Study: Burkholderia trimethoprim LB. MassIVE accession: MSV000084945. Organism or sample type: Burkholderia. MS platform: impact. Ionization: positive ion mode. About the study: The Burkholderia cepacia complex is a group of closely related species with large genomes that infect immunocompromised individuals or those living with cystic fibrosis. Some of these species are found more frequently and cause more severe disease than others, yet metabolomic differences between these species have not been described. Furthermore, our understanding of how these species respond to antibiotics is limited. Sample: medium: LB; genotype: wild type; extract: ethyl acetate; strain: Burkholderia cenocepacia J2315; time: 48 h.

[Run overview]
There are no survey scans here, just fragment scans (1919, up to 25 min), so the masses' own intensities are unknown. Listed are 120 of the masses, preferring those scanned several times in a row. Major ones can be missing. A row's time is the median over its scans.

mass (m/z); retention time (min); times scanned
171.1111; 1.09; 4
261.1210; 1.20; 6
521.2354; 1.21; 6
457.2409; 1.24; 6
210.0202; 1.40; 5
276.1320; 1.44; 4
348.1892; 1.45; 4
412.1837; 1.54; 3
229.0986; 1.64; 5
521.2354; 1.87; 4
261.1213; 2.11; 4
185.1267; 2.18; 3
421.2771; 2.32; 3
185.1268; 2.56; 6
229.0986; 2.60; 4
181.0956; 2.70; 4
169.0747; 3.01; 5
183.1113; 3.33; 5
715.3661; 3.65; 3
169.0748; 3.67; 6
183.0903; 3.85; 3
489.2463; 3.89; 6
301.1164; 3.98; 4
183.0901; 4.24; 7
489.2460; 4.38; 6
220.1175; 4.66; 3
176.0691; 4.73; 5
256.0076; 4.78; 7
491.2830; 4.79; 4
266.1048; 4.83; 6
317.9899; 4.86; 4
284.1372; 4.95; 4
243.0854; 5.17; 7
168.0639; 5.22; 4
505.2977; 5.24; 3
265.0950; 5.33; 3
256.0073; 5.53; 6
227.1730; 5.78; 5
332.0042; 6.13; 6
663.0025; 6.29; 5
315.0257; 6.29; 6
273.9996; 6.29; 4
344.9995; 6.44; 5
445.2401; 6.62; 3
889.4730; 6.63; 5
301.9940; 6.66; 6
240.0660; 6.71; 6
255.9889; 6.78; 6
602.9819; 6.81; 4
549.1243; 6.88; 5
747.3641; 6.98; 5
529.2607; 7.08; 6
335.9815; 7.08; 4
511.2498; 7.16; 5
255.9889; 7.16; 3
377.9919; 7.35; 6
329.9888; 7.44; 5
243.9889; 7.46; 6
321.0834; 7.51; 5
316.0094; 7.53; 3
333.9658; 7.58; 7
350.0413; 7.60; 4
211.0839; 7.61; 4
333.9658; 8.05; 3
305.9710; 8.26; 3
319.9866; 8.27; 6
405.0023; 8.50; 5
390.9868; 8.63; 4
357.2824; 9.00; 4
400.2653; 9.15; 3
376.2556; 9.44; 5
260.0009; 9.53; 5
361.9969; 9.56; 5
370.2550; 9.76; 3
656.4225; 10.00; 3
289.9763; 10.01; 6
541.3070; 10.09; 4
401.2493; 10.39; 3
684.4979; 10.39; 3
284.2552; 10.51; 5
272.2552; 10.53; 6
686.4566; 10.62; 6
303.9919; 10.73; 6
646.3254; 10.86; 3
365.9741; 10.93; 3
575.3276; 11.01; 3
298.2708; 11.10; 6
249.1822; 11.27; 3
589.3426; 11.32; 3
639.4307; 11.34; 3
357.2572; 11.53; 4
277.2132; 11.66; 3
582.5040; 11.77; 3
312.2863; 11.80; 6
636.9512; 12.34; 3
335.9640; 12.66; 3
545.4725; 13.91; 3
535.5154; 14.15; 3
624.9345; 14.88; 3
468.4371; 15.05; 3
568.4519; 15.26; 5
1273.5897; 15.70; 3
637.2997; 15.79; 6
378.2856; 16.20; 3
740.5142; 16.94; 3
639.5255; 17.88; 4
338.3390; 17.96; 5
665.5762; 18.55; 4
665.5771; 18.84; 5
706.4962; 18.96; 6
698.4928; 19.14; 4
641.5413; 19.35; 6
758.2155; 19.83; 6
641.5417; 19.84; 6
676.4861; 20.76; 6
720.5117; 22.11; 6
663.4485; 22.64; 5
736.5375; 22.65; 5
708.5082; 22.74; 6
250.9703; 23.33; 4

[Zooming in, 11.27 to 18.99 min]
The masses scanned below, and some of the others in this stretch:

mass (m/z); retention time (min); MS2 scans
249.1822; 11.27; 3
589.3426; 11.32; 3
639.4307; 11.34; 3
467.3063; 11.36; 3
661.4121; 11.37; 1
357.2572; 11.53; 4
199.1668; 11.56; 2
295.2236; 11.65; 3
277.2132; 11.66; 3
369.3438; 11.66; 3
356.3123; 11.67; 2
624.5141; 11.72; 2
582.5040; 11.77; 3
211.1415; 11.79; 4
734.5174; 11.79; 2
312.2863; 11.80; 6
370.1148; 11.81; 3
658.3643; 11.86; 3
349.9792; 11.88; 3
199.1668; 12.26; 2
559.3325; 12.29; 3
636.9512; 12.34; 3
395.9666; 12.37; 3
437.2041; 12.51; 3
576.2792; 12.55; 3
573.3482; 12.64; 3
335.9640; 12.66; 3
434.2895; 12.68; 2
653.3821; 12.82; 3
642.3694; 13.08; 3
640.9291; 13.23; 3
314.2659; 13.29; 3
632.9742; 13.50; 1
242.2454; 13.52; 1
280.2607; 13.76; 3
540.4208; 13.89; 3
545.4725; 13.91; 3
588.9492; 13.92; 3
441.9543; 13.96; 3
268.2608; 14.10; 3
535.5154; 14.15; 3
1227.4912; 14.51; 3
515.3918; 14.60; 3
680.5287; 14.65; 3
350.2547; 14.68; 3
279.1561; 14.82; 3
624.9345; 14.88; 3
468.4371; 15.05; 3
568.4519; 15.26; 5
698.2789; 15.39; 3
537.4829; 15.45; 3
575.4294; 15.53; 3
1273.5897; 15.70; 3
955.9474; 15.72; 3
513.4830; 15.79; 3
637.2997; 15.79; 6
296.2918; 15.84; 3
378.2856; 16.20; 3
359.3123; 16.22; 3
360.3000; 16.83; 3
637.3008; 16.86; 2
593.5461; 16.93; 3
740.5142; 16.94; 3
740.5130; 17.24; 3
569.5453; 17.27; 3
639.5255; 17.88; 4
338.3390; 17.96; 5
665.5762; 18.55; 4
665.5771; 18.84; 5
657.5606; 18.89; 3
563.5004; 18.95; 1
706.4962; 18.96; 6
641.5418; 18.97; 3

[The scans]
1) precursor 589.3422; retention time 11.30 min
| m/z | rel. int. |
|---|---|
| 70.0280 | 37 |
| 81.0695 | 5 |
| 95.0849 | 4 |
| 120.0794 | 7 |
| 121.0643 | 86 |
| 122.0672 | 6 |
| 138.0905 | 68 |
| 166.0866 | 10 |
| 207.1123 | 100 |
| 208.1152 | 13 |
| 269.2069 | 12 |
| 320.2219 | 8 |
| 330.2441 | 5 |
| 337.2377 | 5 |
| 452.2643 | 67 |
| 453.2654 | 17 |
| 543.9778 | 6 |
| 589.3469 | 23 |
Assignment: Small ions: 121.0643 C8H9O+, 70.0280 C3H4NO+.

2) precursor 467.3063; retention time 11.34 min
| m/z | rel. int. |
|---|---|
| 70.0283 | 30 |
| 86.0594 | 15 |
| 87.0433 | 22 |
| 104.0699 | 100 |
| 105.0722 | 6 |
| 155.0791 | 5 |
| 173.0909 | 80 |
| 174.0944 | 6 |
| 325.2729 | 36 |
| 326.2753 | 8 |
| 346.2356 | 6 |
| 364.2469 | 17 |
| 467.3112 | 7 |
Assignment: Small ions: 104.0699 C4H10NO2+, 87.0433 C4H7O2+, 86.0594 C4H8NO+, 70.0283 C3H4NO+.

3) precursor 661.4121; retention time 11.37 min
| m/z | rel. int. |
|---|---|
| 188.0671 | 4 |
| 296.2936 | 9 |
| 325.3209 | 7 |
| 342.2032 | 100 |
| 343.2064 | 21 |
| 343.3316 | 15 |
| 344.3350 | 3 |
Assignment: Composition C38H58N2NaO6+; not identified further. Confidence 0.94. Class: Carboxylic acids and derivatives.
Peak formulas, by exact mass:
- 342.2032 C19H29NNaO3+
- 325.3209 C20H41N2O+
- 296.2936 C19H38NO+

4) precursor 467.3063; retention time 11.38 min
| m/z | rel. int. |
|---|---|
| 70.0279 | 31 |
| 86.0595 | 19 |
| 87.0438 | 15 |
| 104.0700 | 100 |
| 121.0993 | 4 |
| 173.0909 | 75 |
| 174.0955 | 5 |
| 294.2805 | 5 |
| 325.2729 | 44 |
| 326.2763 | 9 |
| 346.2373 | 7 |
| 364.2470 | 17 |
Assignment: Small ions: 104.0700 C4H10NO2+, 87.0438 C4H7O2+, 86.0595 C4H8NO+, 70.0279 C3H4NO+.

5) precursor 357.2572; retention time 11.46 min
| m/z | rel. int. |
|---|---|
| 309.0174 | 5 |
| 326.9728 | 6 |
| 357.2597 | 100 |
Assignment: Best ion formula, uncertain: C18H38NaO5+. Another ion of the same compound would help confirm this.

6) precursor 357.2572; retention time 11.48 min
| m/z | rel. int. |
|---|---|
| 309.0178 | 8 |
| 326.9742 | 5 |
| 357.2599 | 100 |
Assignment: Composition C18H38NaO5+; not identified further. Another ion of the same compound would help confirm this.

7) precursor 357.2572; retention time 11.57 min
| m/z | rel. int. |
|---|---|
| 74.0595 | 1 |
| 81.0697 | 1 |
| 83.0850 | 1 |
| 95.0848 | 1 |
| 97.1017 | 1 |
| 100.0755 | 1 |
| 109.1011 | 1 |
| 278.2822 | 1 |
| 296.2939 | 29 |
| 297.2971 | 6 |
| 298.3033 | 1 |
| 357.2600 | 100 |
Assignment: Composition C18H38NaO5+; not identified further. Another ion of the same compound would help confirm this.

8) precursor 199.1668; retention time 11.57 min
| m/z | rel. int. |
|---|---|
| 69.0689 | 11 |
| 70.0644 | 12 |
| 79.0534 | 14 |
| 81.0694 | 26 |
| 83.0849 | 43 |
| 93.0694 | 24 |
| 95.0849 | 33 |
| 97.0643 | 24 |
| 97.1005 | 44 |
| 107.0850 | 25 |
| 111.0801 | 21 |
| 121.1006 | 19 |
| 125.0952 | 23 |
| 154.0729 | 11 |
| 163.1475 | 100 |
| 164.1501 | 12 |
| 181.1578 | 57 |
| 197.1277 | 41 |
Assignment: Mass differences fit H2O to 181.1578, 2 H2O to 163.1475. Small ions: 97.1005 C7H13+, 95.0849 C7H11+, 83.0849 C6H11+.

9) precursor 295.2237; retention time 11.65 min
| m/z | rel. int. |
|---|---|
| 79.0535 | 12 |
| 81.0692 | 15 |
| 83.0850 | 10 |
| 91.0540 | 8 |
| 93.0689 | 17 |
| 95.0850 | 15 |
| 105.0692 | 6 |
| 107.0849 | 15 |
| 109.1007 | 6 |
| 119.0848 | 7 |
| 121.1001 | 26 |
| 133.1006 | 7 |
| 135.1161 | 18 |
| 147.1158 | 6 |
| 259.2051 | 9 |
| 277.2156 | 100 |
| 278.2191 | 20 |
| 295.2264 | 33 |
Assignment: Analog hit: FA 18:2;O3 | [M+H-2H2O]+ | delta +2.0157 | +H2. 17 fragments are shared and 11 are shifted. Ion formula C18H31O3+. Probably two more hydrogens (a reduced form); the site is not known. The link is tentative.
Peak formulas, by exact mass:
- 295.2264 precursor
- 277.2156 C18H29O2+ (loss of H2O)
- 259.2051 C18H27O+ (loss of 2 H2O)
- 147.1158 C11H15+ (loss of C7H16O3)
- 135.1161 C10H15+ (loss of C8H16O3)
- 133.1006 C10H13+ (loss of C8H18O3)
- 121.1001 C9H13+ (loss of C9H18O3)
- 119.0848 C9H11+ (loss of C9H20O3)
- 109.1007 C8H13+ (loss of C10H18O3)
- 107.0849 C8H11+ (loss of C10H20O3)
- 105.0692 C8H9+ (loss of C10H22O3)
- 95.0850 C7H11+
- 93.0689 C7H9+
- 91.0540 C7H7+
- 83.0850 C6H11+
- 81.0692 C6H9+
- 79.0535 C6H7+

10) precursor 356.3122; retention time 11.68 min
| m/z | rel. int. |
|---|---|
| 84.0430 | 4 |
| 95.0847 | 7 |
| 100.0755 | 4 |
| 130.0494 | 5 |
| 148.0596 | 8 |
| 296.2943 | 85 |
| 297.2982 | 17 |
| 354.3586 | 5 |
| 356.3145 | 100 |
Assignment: Ion C21H42NO3+, likely [M+H]+ of C21H41NO3; structure open. Confidence 0.89.
Peak formulas, by exact mass:
- 356.3145 precursor
- 296.2943 C19H38NO+ (loss of C2H4O2)
- 130.0494 C5H8NO3+
- 100.0755 C5H10NO+
- 95.0847 C7H11+

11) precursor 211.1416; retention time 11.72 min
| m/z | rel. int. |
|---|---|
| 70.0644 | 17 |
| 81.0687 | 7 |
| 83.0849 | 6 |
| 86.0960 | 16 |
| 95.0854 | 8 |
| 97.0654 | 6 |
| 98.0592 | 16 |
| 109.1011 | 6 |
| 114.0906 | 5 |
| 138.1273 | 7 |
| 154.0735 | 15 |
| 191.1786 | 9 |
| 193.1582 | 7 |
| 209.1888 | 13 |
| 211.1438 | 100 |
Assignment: Likely Cyclo(proline-leucine), CC(C)CC1NC(=O)C2CCCN2C1=O or a close isomer (C11H18N2O2, [M+H]+). Confidence 0.84. Class: Carboxylic acids and derivatives.
Peak formulas, by exact mass:
- 211.1438 precursor
- 154.0735 C7H10N2O2+•
- 138.1273 C9H16N+ (loss of C2H3NO2)
- 114.0906 C6H12NO+ (loss of C5H7NO)
- 109.1011 C8H13+ (loss of C3H6N2O2)
- 98.0592 C5H8NO+ (loss of C6H11NO)
- 97.0654 C6H9O+ (loss of C5H10N2O)
- 95.0854 C7H11+ (loss of C4H8N2O2)
- 86.0960 C5H12N+ (loss of C6H7NO2)
- 83.0849 C6H11+ (loss of C5H8N2O2)
- 70.0644 C4H8N+ (loss of C7H11NO2)

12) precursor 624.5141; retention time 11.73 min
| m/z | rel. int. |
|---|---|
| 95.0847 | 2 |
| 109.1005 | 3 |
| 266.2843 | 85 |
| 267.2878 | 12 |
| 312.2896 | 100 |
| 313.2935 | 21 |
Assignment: Best ion formula, uncertain: C37H70NO6+. Confidence 0.72.
Peak formulas, by exact mass:
- 312.2896 C19H38NO2+
- 266.2843 C18H36N+

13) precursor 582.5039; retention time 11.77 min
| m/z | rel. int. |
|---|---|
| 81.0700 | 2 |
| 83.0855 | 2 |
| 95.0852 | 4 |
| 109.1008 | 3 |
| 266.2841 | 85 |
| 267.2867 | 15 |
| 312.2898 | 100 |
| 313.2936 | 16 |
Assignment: Composition C35H68NO5+; not identified further. Confidence 0.94.
Peak formulas, by exact mass:
- 312.2898 C19H38NO2+
- 266.2841 C18H36N+
- 95.0852 C7H11+

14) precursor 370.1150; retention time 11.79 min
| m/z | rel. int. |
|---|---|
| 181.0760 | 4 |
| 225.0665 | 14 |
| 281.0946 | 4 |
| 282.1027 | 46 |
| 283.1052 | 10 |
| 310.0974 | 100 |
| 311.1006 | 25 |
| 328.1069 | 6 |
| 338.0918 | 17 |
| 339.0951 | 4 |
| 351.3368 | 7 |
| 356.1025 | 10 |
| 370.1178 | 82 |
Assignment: Tentatively COC(=O)c1cc2c([nH]c3ccccc32)c(C(=O)c2c[nH]c3ccccc23)n1 or a related isomer (C22H15N3O3, [M+H]+). Confidence 0.51.
Peak formulas, by exact mass:
- 370.1178 precursor
- 356.1025 C21H14N3O3+ (loss of CH2)
- 338.0918 C21H12N3O2+ (loss of CH4O)
- 328.1069 C20H14N3O2+ (loss of C2H2O)
- 310.0974 C20H12N3O+ (loss of C2H4O2)
- 282.1027 C19H12N3+ (loss of C3H4O3)
- 181.0760 C12H9N2+ (loss of C10H7NO3)
Chance of each structure for C22H15N3O3 [M+H]+:
- COC(=O)c1cc2c([nH]c3ccccc32)c(C(=O)c2c[nH]c3ccccc23)n1, p=0.41
- COC(=O)c1cc2c([nH]c3ccccc32)c(=O)c(-c2c[nH]c3ccccc23)n1 (in silico), p=0.06
- other, p=0.53

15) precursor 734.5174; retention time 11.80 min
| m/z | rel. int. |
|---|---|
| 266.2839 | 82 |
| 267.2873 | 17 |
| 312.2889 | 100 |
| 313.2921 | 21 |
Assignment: Tentative formulas, best first: C39H76NO9S+ 0.10.

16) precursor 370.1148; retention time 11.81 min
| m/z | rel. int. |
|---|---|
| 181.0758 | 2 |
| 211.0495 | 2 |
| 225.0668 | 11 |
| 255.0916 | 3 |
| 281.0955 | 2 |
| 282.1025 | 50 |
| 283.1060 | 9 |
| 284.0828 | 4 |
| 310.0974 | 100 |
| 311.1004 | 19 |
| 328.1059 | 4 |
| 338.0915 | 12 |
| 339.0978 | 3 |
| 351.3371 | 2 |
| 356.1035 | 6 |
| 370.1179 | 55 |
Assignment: Tentatively COC(=O)c1cc2c([nH]c3ccccc32)c(C(=O)c2c[nH]c3ccccc23)n1 or a related isomer (C22H15N3O3, [M+H]+). Confidence 0.51.
Peak formulas, by exact mass:
- 370.1179 precursor
- 356.1035 C21H14N3O3+ (loss of CH2)
- 338.0915 C21H12N3O2+ (loss of CH4O)
- 328.1059 C20H14N3O2+ (loss of C2H2O)
- 310.0974 C20H12N3O+ (loss of C2H4O2)
- 282.1025 C19H12N3+ (loss of C3H4O3)
Chance of each structure for C22H15N3O3 [M+H]+:
- COC(=O)c1cc2c([nH]c3ccccc32)c(C(=O)c2c[nH]c3ccccc23)n1, p=0.41
- COC(=O)c1cc2c([nH]c3ccccc32)c(=O)c(-c2c[nH]c3ccccc23)n1 (in silico), p=0.06
- other, p=0.53

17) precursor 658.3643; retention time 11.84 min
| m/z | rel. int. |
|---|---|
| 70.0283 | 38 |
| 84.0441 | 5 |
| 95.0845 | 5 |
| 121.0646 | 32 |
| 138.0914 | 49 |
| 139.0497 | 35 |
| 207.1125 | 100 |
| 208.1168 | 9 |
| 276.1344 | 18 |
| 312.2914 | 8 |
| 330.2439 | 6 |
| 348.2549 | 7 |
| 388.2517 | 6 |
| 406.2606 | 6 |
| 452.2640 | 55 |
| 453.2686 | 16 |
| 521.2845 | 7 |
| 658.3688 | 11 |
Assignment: Small ions: 139.0497 C6H7N2O2+, 138.0914 C8H12NO+, 121.0646 C8H9O+, 70.0283 C3H4NO+.

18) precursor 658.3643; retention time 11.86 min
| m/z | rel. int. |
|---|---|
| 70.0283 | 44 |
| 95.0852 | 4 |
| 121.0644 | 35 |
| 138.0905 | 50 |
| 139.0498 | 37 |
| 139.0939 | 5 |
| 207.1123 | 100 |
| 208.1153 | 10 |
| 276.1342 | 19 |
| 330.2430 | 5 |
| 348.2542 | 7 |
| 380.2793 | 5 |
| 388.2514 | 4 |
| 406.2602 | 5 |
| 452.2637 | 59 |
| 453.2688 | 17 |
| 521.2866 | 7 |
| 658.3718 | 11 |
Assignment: Small ions: 139.0498 C6H7N2O2+, 121.0644 C8H9O+, 70.0283 C3H4NO+.

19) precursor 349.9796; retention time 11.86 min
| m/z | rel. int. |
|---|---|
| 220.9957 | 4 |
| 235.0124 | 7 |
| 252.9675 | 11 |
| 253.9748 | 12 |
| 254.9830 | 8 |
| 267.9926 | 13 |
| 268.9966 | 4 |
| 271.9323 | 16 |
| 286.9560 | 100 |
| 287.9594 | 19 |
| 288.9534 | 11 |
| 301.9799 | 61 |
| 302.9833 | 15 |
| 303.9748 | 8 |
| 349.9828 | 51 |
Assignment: Reads as inorganic or metal-containing ion. Confidence 0.80.

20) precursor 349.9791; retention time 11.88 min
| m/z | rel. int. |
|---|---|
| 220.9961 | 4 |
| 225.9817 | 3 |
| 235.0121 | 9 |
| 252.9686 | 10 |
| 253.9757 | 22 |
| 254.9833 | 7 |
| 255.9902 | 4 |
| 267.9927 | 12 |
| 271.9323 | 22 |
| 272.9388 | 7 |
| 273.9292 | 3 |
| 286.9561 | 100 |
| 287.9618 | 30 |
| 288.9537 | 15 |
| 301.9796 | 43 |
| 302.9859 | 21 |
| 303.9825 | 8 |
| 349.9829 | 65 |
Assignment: Reads as inorganic or metal-containing ion. Confidence 0.80.

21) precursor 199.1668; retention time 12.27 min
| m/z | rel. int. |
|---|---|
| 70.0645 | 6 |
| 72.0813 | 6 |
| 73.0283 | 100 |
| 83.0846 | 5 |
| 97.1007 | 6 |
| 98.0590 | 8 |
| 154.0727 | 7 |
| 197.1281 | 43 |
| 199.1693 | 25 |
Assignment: Probably FA 12:1, C12H22O2, as [M+H]+. Confidence 0.85.
Peak formulas, by exact mass:
- 199.1693 precursor
- 97.1007 C7H13+ (loss of C5H10O2)
- 83.0846 C6H11+ (loss of C6H12O2)
- 73.0283 C3H5O2+ (loss of C9H18)

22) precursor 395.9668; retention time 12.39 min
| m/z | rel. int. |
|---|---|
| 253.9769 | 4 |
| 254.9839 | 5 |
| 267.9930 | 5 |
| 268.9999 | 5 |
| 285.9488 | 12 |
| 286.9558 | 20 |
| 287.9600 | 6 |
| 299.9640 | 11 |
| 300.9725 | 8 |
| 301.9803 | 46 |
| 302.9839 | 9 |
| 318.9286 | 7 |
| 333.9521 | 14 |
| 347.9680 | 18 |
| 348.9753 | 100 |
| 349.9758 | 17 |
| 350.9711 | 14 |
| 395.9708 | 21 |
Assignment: Reads as inorganic or metal-containing ion. Confidence 0.80.

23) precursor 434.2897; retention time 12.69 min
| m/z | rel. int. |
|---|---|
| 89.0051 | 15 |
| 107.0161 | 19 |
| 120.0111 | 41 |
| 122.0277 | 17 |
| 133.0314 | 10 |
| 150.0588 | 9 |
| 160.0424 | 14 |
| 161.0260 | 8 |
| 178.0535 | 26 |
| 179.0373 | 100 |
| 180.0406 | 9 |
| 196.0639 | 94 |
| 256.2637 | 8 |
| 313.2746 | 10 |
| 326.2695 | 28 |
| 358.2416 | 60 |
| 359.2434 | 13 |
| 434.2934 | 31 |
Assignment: Ion C22H44NO5S+, likely [M+H]+ of C22H43NO5S; structure open. Confidence 0.98. Class: Carboxylic acids and derivatives.
Peak formulas, by exact mass:
- 434.2934 precursor
- 256.2637 C16H34NO+ (loss of C6H10O4S)
- 196.0639 C6H14NO4S+
- 179.0373 C6H11O4S+
- 178.0535 C6H12NO3S+
- 161.0260 C6H9O3S+
- 160.0424 C6H10NO2S+
- 150.0588 C5H12NO2S+
- 133.0314 C5H9O2S+
- 122.0277 C3H8NO2S+
- 120.0111 C3H6NO2S+
- 107.0161 C3H7O2S+
- 89.0051 C3H5OS+
Chance of each structure for C22H43NO5S [M+H]+:
- CCCCCCCCCCCCCCCC(=O)NC(CSCC(O)CO)C(=O)O, p=0.50
- CCCCCCCCCCCCCCCC(=O)NC(CSC(CO)CO)C(=O)O, p=0.09
- other, p=0.41

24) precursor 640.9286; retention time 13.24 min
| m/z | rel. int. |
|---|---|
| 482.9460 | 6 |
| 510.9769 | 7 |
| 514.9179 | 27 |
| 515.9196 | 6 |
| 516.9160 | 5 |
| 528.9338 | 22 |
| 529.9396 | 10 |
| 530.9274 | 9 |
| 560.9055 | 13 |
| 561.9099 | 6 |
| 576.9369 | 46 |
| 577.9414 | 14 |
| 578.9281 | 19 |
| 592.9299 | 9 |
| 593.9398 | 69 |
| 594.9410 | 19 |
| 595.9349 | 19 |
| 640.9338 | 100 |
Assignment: Reads as inorganic or metal-containing ion. Confidence 0.80.

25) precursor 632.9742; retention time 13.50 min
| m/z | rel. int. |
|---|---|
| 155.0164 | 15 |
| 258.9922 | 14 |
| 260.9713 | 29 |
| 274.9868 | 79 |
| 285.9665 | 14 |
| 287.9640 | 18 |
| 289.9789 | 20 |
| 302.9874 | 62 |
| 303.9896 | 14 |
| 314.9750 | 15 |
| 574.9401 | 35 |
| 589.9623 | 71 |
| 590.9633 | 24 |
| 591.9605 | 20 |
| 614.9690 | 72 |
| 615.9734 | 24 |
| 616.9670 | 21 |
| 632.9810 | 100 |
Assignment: Reads as inorganic or metal-containing ion. Confidence 0.80.

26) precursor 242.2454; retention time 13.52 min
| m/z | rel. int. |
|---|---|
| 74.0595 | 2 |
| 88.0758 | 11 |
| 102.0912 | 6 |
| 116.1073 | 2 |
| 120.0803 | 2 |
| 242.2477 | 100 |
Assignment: Ion C15H32NO+, likely [M+H]+ of C15H31NO; structure open. Confidence 0.90.
Peak formulas, by exact mass:
- 242.2477 precursor
- 116.1073 C6H14NO+ (loss of C9H18)
- 102.0912 C5H12NO+ (loss of C10H20)
- 88.0758 C4H10NO+ (loss of C11H22)
- 74.0595 C3H8NO+ (loss of C12H24)
Chance of each structure for C15H31NO [M+H]+:
- Pentadecanamide, CCCCCCCCCCCCCCC(N)=O, p=0.35
- N-tridecylacetamide, CCCCCCCCCCCCCNC(C)=O, p=0.07
- N-undecylbutanamide, CCCCCCCCCCCNC(=O)CCC, p=0.03
- other, p=0.55

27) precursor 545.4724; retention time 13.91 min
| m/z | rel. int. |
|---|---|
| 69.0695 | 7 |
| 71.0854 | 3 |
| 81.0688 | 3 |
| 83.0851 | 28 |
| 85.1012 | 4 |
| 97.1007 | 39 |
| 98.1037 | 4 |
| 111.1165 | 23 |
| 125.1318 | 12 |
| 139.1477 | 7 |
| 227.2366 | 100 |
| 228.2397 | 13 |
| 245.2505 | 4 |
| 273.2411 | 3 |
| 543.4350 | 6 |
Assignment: Best ion formula, uncertain: C32H65O6+. Another ion of the same compound would help confirm this. Confidence 0.73.
Peak formulas, by exact mass:
- 227.2366 C15H31O+
- 139.1477 C10H19+
- 125.1318 C9H17+
- 111.1165 C8H15+
- 97.1007 C7H13+
- 83.0851 C6H11+
- 69.0695 C5H9+

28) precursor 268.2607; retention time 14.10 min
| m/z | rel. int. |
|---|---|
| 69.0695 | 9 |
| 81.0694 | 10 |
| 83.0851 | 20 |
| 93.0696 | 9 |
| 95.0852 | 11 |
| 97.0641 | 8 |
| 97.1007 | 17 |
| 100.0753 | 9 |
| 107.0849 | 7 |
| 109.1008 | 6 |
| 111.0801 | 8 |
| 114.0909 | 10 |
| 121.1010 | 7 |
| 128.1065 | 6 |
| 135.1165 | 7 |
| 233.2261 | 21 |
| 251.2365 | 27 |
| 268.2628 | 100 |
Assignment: Composition C17H34NO+; not identified further. Confidence 0.98.
Peak formulas, by exact mass:
- 268.2628 precursor
- 251.2365 C17H31O+ (loss of NH3)
- 233.2261 C17H29+ (loss of H2O + NH3)
- 135.1165 C10H15+
- 128.1065 C7H14NO+ (loss of C10H20)
- 121.1010 C9H13+
- 114.0909 C6H12NO+ (loss of C11H22)
- 111.0801 C7H11O+ (loss of C10H23N)
- 109.1008 C8H13+ (loss of C9H21NO)
- 107.0849 C8H11+
- 100.0753 C5H10NO+ (loss of C12H24)
- 97.1007 C7H13+ (loss of C10H21NO)
- 97.0641 C6H9O+ (loss of C11H25N)
- 95.0852 C7H11+ (loss of C10H23NO)
- 93.0696 C7H9+
- 83.0851 C6H11+ (loss of C11H23NO)
- 81.0694 C6H9+ (loss of C11H25NO)
- 69.0695 C5H9+ (loss of C12H25NO)

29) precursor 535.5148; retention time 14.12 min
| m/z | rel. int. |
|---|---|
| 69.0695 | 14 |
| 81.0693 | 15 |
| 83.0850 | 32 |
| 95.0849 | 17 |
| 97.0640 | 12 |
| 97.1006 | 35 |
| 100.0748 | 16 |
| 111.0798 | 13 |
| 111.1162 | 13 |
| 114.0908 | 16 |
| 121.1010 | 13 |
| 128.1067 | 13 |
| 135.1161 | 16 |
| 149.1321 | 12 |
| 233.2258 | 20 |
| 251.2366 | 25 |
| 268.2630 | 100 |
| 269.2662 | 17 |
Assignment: Composition C34H67N2O2+; not identified further. Confidence 0.94. Class: Fatty Acyls.
Peak formulas, by exact mass:
- 268.2630 C17H34NO+
- 251.2366 C17H31O+
- 233.2258 C17H29+
- 149.1321 C11H17+
- 135.1161 C10H15+
- 128.1067 C7H14NO+
- 121.1010 C9H13+
- 114.0908 C6H12NO+
- 111.1162 C8H15+
- 111.0798 C7H11O+
- 100.0748 C5H10NO+
- 97.1006 C7H13+
- 97.0640 C6H9O+
- 95.0849 C7H11+
- 83.0850 C6H11+
- 81.0693 C6H9+
- 69.0695 C5H9+

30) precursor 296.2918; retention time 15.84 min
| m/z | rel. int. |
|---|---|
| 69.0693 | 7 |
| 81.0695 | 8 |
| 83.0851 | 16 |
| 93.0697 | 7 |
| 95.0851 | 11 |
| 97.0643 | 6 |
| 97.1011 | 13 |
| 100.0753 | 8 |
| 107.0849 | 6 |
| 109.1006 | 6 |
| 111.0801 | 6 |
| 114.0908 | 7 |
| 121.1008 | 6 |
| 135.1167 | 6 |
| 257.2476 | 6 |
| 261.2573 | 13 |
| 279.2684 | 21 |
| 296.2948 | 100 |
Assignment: Composition C19H38NO+; not identified further. Confidence 0.99.
Peak formulas, by exact mass:
- 296.2948 precursor
- 279.2684 C19H35O+ (loss of NH3)
- 261.2573 C19H33+ (loss of H2O + NH3)
- 135.1167 C10H15+
- 121.1008 C9H13+
- 114.0908 C6H12NO+ (loss of C13H26)
- 111.0801 C7H11O+ (loss of C12H27N)
- 109.1006 C8H13+ (loss of C11H25NO)
- 107.0849 C8H11+
- 100.0753 C5H10NO+ (loss of C14H28)
- 97.1011 C7H13+ (loss of C12H25NO)
- 97.0643 C6H9O+ (loss of C13H29N)
- 95.0851 C7H11+
- 93.0697 C7H9+
- 83.0851 C6H11+
- 81.0695 C6H9+
- 69.0693 C5H9+

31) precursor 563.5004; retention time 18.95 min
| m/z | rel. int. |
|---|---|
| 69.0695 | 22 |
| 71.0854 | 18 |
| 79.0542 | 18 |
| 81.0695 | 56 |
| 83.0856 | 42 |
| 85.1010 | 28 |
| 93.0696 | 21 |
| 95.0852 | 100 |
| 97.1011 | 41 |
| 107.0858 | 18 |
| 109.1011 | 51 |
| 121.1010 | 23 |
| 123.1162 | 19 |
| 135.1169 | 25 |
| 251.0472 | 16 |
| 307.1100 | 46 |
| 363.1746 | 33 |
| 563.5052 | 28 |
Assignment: Ion C36H67O4+, likely [M+H-H2O]+ of C36H68O5; structure open. Confidence 0.89. Class: Glycerolipids.
Peak formulas, by exact mass:
- 563.5052 precursor
- 135.1169 C10H15+
- 123.1162 C9H15+
- 121.1010 C9H13+
- 109.1011 C8H13+
- 107.0858 C8H11+
- 97.1011 C7H13+
- 95.0852 C7H11+
- 93.0696 C7H9+
- 85.1010 C6H13+
- 83.0856 C6H11+
- 81.0695 C6H9+
- 79.0542 C6H7+
- 71.0854 C5H11+
- 69.0695 C5H9+

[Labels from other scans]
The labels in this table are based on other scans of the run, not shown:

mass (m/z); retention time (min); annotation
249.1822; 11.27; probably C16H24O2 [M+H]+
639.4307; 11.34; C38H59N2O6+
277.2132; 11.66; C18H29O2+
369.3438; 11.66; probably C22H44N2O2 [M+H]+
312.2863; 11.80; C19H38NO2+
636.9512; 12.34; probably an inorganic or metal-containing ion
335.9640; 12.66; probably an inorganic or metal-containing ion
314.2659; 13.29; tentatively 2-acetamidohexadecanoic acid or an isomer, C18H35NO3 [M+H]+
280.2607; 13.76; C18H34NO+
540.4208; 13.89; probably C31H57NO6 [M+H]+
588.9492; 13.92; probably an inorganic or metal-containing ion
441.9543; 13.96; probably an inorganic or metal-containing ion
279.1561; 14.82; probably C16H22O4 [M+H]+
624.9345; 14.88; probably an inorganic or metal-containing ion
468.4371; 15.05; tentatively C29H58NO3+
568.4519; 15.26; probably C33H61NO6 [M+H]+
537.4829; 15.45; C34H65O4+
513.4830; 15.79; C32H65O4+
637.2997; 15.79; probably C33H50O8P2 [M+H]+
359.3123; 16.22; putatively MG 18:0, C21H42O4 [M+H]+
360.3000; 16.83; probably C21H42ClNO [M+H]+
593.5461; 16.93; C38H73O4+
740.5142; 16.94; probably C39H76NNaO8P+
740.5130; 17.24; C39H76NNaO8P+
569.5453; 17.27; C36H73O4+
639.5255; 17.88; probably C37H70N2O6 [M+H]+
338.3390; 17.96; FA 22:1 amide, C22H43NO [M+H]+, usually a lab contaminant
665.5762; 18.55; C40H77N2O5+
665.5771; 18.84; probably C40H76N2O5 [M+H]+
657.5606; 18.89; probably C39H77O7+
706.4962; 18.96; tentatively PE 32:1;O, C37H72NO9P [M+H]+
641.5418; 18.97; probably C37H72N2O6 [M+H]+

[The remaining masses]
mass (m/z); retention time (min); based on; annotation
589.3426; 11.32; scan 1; unknown
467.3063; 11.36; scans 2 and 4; unknown
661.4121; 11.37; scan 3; C38H58N2NaO6+
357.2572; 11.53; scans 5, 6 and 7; tentatively C18H38NaO5+
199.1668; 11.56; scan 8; unknown
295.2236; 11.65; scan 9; C18H31O3+
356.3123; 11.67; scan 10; probably C21H41NO3 [M+H]+
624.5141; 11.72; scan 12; tentatively C37H70NO6+
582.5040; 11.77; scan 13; C35H68NO5+
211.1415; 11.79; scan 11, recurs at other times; likely Cyclo(proline-leucine) or an isomer, C11H18N2O2 [M+H]+ (perhaps background, or a peak's tail)
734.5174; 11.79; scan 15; unknown
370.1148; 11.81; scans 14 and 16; tentatively COC(=O)c1cc2c([nH]c3ccccc32)c(C(=O)c2c[nH]c3ccccc23)n1 or an isomer, C22H15N3O3 [M+H]+
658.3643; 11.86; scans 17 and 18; unknown
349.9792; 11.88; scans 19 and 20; probably an inorganic or metal-containing ion
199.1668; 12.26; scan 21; likely FA 12:1, C12H22O2 [M+H]+
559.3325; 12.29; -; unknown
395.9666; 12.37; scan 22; probably an inorganic or metal-containing ion
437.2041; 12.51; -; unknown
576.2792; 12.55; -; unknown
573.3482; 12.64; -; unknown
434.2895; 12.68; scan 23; probably C22H43NO5S [M+H]+
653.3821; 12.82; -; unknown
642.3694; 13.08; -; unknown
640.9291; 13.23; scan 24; probably an inorganic or metal-containing ion
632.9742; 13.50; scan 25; probably an inorganic or metal-containing ion
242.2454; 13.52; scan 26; probably C15H31NO [M+H]+
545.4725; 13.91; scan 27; tentatively C32H65O6+
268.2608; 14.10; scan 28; C17H34NO+
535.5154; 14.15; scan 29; C34H67N2O2+
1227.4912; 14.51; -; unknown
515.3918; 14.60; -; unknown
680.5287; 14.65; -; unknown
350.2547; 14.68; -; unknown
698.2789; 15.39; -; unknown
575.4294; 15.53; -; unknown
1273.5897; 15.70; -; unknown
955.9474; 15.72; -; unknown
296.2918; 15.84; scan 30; C19H38NO+
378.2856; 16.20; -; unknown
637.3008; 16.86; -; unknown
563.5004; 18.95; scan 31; probably C36H68O5 [M+H-H2O]+